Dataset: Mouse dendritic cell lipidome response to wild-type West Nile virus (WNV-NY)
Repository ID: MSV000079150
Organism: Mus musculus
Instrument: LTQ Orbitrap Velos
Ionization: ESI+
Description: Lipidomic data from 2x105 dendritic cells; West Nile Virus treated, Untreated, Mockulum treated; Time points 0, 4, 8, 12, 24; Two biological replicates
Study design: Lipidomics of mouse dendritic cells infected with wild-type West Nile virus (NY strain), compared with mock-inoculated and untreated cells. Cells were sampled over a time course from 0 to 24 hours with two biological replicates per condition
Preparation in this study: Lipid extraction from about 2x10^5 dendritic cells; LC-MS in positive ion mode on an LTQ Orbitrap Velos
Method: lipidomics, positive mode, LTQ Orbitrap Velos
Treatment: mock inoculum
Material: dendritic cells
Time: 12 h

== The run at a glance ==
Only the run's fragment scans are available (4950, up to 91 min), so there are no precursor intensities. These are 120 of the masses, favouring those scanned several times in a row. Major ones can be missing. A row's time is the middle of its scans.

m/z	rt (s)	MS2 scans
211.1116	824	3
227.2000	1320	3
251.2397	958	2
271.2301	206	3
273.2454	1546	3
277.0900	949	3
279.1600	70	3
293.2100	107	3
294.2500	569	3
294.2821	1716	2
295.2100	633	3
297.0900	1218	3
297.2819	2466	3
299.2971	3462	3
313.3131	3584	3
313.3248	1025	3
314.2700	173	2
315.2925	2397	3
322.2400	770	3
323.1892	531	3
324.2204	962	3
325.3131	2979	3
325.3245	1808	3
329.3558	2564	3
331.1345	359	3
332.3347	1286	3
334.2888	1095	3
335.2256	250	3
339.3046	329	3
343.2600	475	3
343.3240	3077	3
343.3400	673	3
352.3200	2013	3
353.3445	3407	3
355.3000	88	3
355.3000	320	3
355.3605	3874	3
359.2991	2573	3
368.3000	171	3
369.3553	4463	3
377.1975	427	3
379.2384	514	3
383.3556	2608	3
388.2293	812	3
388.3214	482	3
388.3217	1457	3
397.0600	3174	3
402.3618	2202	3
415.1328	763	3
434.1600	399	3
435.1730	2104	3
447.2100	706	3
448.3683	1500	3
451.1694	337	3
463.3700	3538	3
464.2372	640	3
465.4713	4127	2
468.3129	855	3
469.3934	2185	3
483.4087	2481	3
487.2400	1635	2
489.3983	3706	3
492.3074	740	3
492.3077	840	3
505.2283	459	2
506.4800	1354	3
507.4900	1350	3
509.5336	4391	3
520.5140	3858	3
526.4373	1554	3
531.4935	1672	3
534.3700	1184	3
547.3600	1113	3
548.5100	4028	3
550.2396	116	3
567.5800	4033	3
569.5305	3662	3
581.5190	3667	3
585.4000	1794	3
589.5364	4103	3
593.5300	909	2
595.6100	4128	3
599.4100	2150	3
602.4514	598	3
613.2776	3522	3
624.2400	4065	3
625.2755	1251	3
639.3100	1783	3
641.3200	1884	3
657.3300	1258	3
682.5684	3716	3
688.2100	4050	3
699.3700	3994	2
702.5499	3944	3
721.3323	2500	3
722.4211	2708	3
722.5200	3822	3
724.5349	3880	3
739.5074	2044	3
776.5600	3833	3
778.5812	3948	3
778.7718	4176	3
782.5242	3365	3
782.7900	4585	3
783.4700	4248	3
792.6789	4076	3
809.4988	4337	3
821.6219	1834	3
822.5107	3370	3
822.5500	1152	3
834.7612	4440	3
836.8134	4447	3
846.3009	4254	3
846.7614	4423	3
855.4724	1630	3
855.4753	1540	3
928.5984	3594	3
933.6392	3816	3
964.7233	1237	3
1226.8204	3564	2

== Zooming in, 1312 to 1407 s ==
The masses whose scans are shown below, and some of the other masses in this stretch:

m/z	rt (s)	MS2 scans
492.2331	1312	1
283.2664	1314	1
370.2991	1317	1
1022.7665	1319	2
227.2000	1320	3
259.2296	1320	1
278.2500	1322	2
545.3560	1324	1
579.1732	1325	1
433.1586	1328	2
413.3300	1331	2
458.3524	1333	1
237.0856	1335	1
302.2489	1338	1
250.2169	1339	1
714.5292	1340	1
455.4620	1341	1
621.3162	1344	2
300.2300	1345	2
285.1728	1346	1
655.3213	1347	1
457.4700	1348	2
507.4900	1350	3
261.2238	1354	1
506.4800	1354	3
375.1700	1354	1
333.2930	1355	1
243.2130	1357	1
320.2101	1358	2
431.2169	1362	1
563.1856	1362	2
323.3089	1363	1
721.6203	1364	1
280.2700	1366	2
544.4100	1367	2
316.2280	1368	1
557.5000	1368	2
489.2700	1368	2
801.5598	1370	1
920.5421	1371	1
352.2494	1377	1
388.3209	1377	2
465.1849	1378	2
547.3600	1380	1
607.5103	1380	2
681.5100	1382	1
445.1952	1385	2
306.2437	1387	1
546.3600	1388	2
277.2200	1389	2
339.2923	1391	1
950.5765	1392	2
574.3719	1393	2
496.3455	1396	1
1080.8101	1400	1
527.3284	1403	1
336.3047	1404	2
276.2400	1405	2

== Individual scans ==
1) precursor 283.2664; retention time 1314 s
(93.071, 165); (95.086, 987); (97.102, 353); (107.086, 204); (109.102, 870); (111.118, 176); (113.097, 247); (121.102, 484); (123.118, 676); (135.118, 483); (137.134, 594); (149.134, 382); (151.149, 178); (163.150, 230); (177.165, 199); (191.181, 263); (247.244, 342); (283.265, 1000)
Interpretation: Ion C18H35O2+, likely [M+H]+ of C18H34O2; structure open. Confidence 0.92.
Fragment ions: 283.265 = precursor; 247.244 = C18H31+ (2 H2O lost); 151.149 = C11H19+ (C7H16O2 lost); 149.134 = C11H17+; 137.134 = C10H17+ (C8H18O2 lost); 135.118 = C10H15+; 123.118 = C9H15+ (C9H20O2 lost); 121.102 = C9H13+; 113.097 = C7H13O+ (C11H22O lost); 111.118 = C8H15+ (C10H20O2 lost); 109.102 = C8H13+ (C10H22O2 lost); 107.086 = C8H11+; 97.102 = C7H13+ (C11H22O2 lost); 95.086 = C7H11+ (C11H24O2 lost); 93.071 = C7H9+

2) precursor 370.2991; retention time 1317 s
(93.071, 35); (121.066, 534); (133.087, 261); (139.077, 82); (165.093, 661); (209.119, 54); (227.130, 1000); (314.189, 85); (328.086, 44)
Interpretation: Ion C21H40NO4+, likely [M+NH4]+ of C21H36O4; structure open. Confidence 0.96. Class: Phenol ethers.
Fragment ions: 227.130 = C12H19O4+ (C9H21N lost); 165.093 = C10H13O2+; 139.077 = C8H11O2+; 121.066 = C8H9O+
Chance of each structure for C21H36O4 [M+NH4]+: CCCCCCC(C)(C)c1ccc(OCCOCCOCCO)cc1 0.29; something else 0.71

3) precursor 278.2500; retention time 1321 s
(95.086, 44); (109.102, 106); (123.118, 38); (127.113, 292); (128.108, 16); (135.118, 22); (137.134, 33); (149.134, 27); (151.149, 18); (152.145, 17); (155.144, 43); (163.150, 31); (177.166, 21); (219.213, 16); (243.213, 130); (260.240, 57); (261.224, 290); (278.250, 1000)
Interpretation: Tentatively the lipid FA 18:3 amide (C18H31NO, [M+H]+). Confidence 0.56.
Fragment ions: 278.250 = precursor; 261.224 = C18H29O+ (NH3 lost); 260.240 = C18H30N+ (H2O lost); 243.213 = C18H27+ (H2O + NH3 lost); 219.213 = C16H27+ (C2H5NO lost); 177.166 = C13H21+ (C5H11NO lost); 163.150 = C12H19+ (C6H13NO lost); 155.144 = C10H19O+ (C8H13N lost); 152.145 = C10H18N+ (C8H14O lost); 151.149 = C11H19+ (C7H13NO lost); 149.134 = C11H17+ (C7H15NO lost); 137.134 = C10H17+ (C8H15NO lost); 135.118 = C10H15+ (C8H17NO lost); 128.108 = C7H14NO+ (C11H18 lost); 127.113 = C8H15O+ (C10H17N lost); 123.118 = C9H15+ (C9H17NO lost); 109.102 = C8H13+ (C10H19NO lost); 95.086 = C7H11+ (C11H21NO lost)

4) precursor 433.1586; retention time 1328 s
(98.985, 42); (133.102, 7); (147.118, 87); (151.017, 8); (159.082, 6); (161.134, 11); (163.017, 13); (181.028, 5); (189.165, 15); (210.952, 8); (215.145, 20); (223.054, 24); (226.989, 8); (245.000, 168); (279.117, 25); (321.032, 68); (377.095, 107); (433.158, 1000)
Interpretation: Precursor loses C4H8 to 377.095. Small ions: 161.134 C12H17+, 147.118 C11H15+. Ranked ion formulas (unconfirmed): C19H31O7P2+ 0.15. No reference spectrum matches.

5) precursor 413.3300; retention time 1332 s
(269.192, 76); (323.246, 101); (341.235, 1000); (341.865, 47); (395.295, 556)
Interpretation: Ion formula probably C24H45O5+. This scan alone may not settle the call. Confidence 0.79.
Fragment ions: 341.235 = C19H33O5+ (C5H12 lost)

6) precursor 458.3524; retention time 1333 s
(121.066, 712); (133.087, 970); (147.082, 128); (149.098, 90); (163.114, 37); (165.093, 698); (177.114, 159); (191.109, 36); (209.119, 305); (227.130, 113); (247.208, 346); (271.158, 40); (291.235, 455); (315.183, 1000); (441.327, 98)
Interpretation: Tentatively CCCCCCC(C)(C)c1ccc(OCCOCCOCCOCCOCCO)cc1 or a related isomer (C25H44O6, [M+NH4]+). Confidence 0.52. Class: Benzene and substituted derivatives.
Fragment ions: 441.327 = C25H45O6+ (NH3 lost); 315.183 = C16H27O6+ (C9H21N lost); 247.208 = C17H27O+; 227.130 = C12H19O4+; 209.119 = C12H17O3+; 165.093 = C10H13O2+; 149.098 = C10H13O+; 147.082 = C10H11O+; 121.066 = C8H9O+
Chance of each structure for C25H44O6 [M+NH4]+: CCCCCCC(C)(C)c1ccc(OCCOCCOCCOCCOCCO)cc1 0.26; CCCCCCCCCc1ccc(OCCOCCOCCOCCOCCO)cc1 0.11; CCCCCC(C)(CC)c1ccc(OCCOCCOCCOCCOCCO)cc1 0.04; CCC(C)CCC(CC)c1ccc(OCCOCCOCCOCCOCCO)cc1 0.04; something else 0.55

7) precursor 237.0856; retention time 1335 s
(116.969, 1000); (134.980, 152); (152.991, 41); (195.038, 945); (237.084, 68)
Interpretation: Likely calcium adduct ion: CaC8H21O3S+. Confidence 0.93.

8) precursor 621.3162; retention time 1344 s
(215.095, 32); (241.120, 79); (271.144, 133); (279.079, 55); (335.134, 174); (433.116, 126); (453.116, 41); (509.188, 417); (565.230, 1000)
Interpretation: The ion is C33H51O7P2+. This scan alone may not settle the call. Some main peaks are unassigned, so the spectrum may be mixed.

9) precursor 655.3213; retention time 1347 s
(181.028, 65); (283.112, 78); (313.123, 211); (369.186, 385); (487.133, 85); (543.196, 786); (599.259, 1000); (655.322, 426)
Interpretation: Precursor loses C4H8 to 599.259. Ranked ion formulas (unconfirmed): C33H53O9P2+ 0.23. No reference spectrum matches.

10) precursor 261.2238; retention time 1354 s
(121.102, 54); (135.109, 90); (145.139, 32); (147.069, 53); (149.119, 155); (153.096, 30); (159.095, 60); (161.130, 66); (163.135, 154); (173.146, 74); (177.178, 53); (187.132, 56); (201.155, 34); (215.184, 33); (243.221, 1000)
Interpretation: The ion is C18H29O+. This scan alone may not settle the call. Some main peaks are unassigned, so the spectrum may be mixed.

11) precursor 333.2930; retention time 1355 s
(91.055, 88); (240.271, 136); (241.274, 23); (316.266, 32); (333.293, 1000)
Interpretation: The ion is C21H37N2O+. Confidence 0.98.
Fragment ions: 333.293 = precursor; 316.266 = C21H34NO+ (NH3 lost); 240.271 = C16H34N+ (C5H3NO lost); 91.055 = C7H7+

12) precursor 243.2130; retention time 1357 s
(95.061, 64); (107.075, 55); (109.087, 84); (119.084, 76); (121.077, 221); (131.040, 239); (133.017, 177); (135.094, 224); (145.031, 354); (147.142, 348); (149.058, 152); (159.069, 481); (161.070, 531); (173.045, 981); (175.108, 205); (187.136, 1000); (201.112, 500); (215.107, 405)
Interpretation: Ion formula probably C18H27+. This ion alone may not settle the call. Some main peaks are unassigned, so the spectrum may be mixed.

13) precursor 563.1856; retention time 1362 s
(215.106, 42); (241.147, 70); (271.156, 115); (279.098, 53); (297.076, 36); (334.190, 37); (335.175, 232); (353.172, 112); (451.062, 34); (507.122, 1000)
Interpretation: Precursor loses C4H8 to 507.122. Ranked ion formulas (unconfirmed): C25H31N4O9S+ 0.13. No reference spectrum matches.

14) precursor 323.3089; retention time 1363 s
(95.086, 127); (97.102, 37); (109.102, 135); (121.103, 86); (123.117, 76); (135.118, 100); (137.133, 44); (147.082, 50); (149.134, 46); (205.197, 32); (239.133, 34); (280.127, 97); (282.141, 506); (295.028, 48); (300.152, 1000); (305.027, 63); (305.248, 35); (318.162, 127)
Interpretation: Small ions: 123.117 C9H15+, 121.103 C9H13+, 109.102 C8H13+, 95.086 C7H11+. No formula scored well. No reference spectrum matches.

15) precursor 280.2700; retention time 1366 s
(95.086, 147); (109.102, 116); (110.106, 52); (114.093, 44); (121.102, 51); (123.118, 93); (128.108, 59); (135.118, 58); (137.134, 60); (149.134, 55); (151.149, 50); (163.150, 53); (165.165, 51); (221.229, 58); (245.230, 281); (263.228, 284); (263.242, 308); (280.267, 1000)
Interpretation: No formula scored well. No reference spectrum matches.

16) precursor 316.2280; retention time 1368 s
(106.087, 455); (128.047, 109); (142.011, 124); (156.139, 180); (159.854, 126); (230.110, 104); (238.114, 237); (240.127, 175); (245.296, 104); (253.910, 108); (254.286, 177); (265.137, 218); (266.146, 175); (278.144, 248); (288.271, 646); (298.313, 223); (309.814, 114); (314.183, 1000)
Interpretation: Ion formula probably C18H31NNaO2+. This ion alone may not settle the call.

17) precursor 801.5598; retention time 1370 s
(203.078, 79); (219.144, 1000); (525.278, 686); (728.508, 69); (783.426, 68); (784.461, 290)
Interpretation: Ion formula probably C48H73N4O6+. This scan alone may not settle the call.

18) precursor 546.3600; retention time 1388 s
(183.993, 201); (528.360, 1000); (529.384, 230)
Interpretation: The ion is C28H53NO7P+. This scan alone may not settle the call. Some main peaks are unassigned, so the spectrum may be mixed.

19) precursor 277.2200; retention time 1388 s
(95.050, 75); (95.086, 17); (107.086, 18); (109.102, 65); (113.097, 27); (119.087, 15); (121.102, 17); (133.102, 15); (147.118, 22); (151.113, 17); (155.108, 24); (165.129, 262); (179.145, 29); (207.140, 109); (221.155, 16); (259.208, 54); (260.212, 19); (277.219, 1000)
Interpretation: The ion is C18H29O2+. Confidence 1.00.
Fragment ions: 277.219 = precursor; 259.208 = C18H27O+ (H2O lost); 221.155 = C14H21O2+ (C4H8 lost); 207.140 = C13H19O2+ (C5H10 lost); 179.145 = C12H19O+ (C6H10O lost); 165.129 = C11H17O+ (C7H12O lost); 155.108 = C9H15O2+ (C9H14 lost); 151.113 = C10H15O+ (C8H14O lost); 147.118 = C11H15+ (C7H14O2 lost); 133.102 = C10H13+ (C8H16O2 lost); 121.102 = C9H13+ (C9H16O2 lost); 119.087 = C9H11+ (C9H18O2 lost); 113.097 = C7H13O+ (C11H16O lost); 109.102 = C8H13+ (C10H16O2 lost); 107.086 = C8H11+ (C10H18O2 lost); 95.086 = C7H11+ (C11H18O2 lost); 95.050 = C6H7O+ (C12H22O lost)

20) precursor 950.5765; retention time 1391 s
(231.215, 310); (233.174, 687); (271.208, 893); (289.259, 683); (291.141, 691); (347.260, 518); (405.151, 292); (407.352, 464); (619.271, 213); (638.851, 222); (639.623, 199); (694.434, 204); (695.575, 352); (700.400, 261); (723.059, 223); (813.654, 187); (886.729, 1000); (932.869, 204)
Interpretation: Ion formula probably C47H84NO18+.

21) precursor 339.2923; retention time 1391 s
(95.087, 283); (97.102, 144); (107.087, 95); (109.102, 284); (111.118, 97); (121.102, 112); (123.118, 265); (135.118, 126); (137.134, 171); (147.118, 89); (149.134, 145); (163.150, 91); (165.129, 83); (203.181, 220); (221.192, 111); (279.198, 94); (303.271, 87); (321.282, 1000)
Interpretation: Level 3: related to FA 18:2;O, with +C3H6 (+42.0470 Da). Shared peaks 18, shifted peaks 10. That gives C21H38O3 ([M+H]+). The scaffold is a hypothesis.
Fragment ions: 321.282 = C21H37O2+ (H2O lost); 303.271 = C21H35O+ (2 H2O lost); 221.192 = C15H25O+ (C6H14O2 lost); 165.129 = C11H17O+ (C10H22O2 lost); 163.150 = C12H19+ (C9H20O3 lost); 149.134 = C11H17+ (C10H22O3 lost); 147.118 = C11H15+; 137.134 = C10H17+; 135.118 = C10H15+; 123.118 = C9H15+; 121.102 = C9H13+; 109.102 = C8H13+; 107.087 = C8H11+; 97.102 = C7H13+; 95.087 = C7H11+

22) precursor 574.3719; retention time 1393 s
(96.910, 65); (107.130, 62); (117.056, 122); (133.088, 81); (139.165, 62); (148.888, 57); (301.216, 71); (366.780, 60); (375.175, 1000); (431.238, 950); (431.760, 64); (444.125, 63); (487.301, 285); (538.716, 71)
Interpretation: Small ions: 133.088 C6H13O3+, 117.056 C5H9O3+. Ranked ion formulas (unconfirmed): C33H53NO5P+ 0.09. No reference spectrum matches.

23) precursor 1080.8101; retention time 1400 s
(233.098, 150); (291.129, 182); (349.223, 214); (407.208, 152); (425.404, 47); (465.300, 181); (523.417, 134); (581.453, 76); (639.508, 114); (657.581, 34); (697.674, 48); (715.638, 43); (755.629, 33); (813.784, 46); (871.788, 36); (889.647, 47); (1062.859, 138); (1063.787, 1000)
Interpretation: Ion formula probably C54H114NO19+. This scan alone may not settle the call.

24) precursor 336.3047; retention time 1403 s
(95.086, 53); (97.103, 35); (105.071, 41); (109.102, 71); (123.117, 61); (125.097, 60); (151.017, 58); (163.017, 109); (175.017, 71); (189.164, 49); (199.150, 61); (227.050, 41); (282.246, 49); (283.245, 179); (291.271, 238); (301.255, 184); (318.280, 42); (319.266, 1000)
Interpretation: Small ions: 125.097 C8H13O+, 123.117 C9H15+, 109.102 C8H13+, 95.086 C7H11+. No formula scored well. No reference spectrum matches.

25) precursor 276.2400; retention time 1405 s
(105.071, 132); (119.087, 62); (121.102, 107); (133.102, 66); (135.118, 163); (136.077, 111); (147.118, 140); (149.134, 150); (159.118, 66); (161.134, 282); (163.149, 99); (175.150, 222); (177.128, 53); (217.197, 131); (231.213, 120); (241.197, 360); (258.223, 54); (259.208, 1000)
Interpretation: No formula scored well. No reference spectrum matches.

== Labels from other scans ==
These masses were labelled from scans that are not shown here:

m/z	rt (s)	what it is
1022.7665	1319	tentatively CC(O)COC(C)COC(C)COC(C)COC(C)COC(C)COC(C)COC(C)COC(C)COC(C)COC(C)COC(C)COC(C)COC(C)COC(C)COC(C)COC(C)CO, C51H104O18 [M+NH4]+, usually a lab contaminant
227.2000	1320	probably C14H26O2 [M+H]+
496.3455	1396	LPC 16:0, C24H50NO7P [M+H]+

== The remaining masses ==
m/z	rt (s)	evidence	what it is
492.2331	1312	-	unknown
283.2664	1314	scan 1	probably C18H34O2 [M+H]+
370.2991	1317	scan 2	probably C21H36O4 [M+NH4]+
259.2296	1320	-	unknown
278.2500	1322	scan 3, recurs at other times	tentatively FA 18:3 amide, C18H31NO [M+H]+ (perhaps background, or a peak's tail)
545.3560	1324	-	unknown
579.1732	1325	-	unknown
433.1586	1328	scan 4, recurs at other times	unknown (perhaps background, or a peak's tail)
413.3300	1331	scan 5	tentatively C24H45O5+
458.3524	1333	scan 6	tentatively CCCCCCC(C)(C)c1ccc(OCCOCCOCCOCCOCCO)cc1 or an isomer, C25H44O6 [M+NH4]+, usually a lab contaminant
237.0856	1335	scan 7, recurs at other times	probably a calcium adduct ion (perhaps background, or a peak's tail)
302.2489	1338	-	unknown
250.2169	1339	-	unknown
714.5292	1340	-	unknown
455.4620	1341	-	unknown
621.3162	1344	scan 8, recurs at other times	probably C33H51O7P2+ (the spectrum may be mixed) (perhaps background, or a peak's tail)
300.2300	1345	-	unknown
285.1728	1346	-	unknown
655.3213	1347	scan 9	unknown
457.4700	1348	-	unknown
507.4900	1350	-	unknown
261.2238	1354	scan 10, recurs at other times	probably C18H29O+ (the spectrum may be mixed) (perhaps background, or a peak's tail)
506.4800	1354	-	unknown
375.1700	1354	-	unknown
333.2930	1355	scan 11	C21H37N2O+
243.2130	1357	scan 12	tentatively C18H27+ (the spectrum may be mixed)
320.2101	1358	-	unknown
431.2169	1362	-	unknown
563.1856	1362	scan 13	unknown
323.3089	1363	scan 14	unknown
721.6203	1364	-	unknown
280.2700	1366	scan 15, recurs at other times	unknown (perhaps background, or a peak's tail)
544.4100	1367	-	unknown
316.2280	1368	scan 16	tentatively C18H31NNaO2+
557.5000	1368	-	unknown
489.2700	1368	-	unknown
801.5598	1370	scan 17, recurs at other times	tentatively C48H73N4O6+ (perhaps background, or a peak's tail)
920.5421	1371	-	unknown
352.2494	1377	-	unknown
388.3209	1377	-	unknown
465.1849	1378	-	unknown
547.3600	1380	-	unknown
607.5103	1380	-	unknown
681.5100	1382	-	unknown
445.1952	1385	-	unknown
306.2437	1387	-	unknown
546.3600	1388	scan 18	probably C28H53NO7P+ (the spectrum may be mixed)
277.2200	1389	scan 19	C18H29O2+
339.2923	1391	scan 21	probably C21H38O3 [M+H]+
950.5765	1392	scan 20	tentatively C47H84NO18+
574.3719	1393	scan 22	unknown
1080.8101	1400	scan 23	tentatively C54H114NO19+
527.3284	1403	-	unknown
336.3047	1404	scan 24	unknown
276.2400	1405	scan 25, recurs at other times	unknown (perhaps background, or a peak's tail)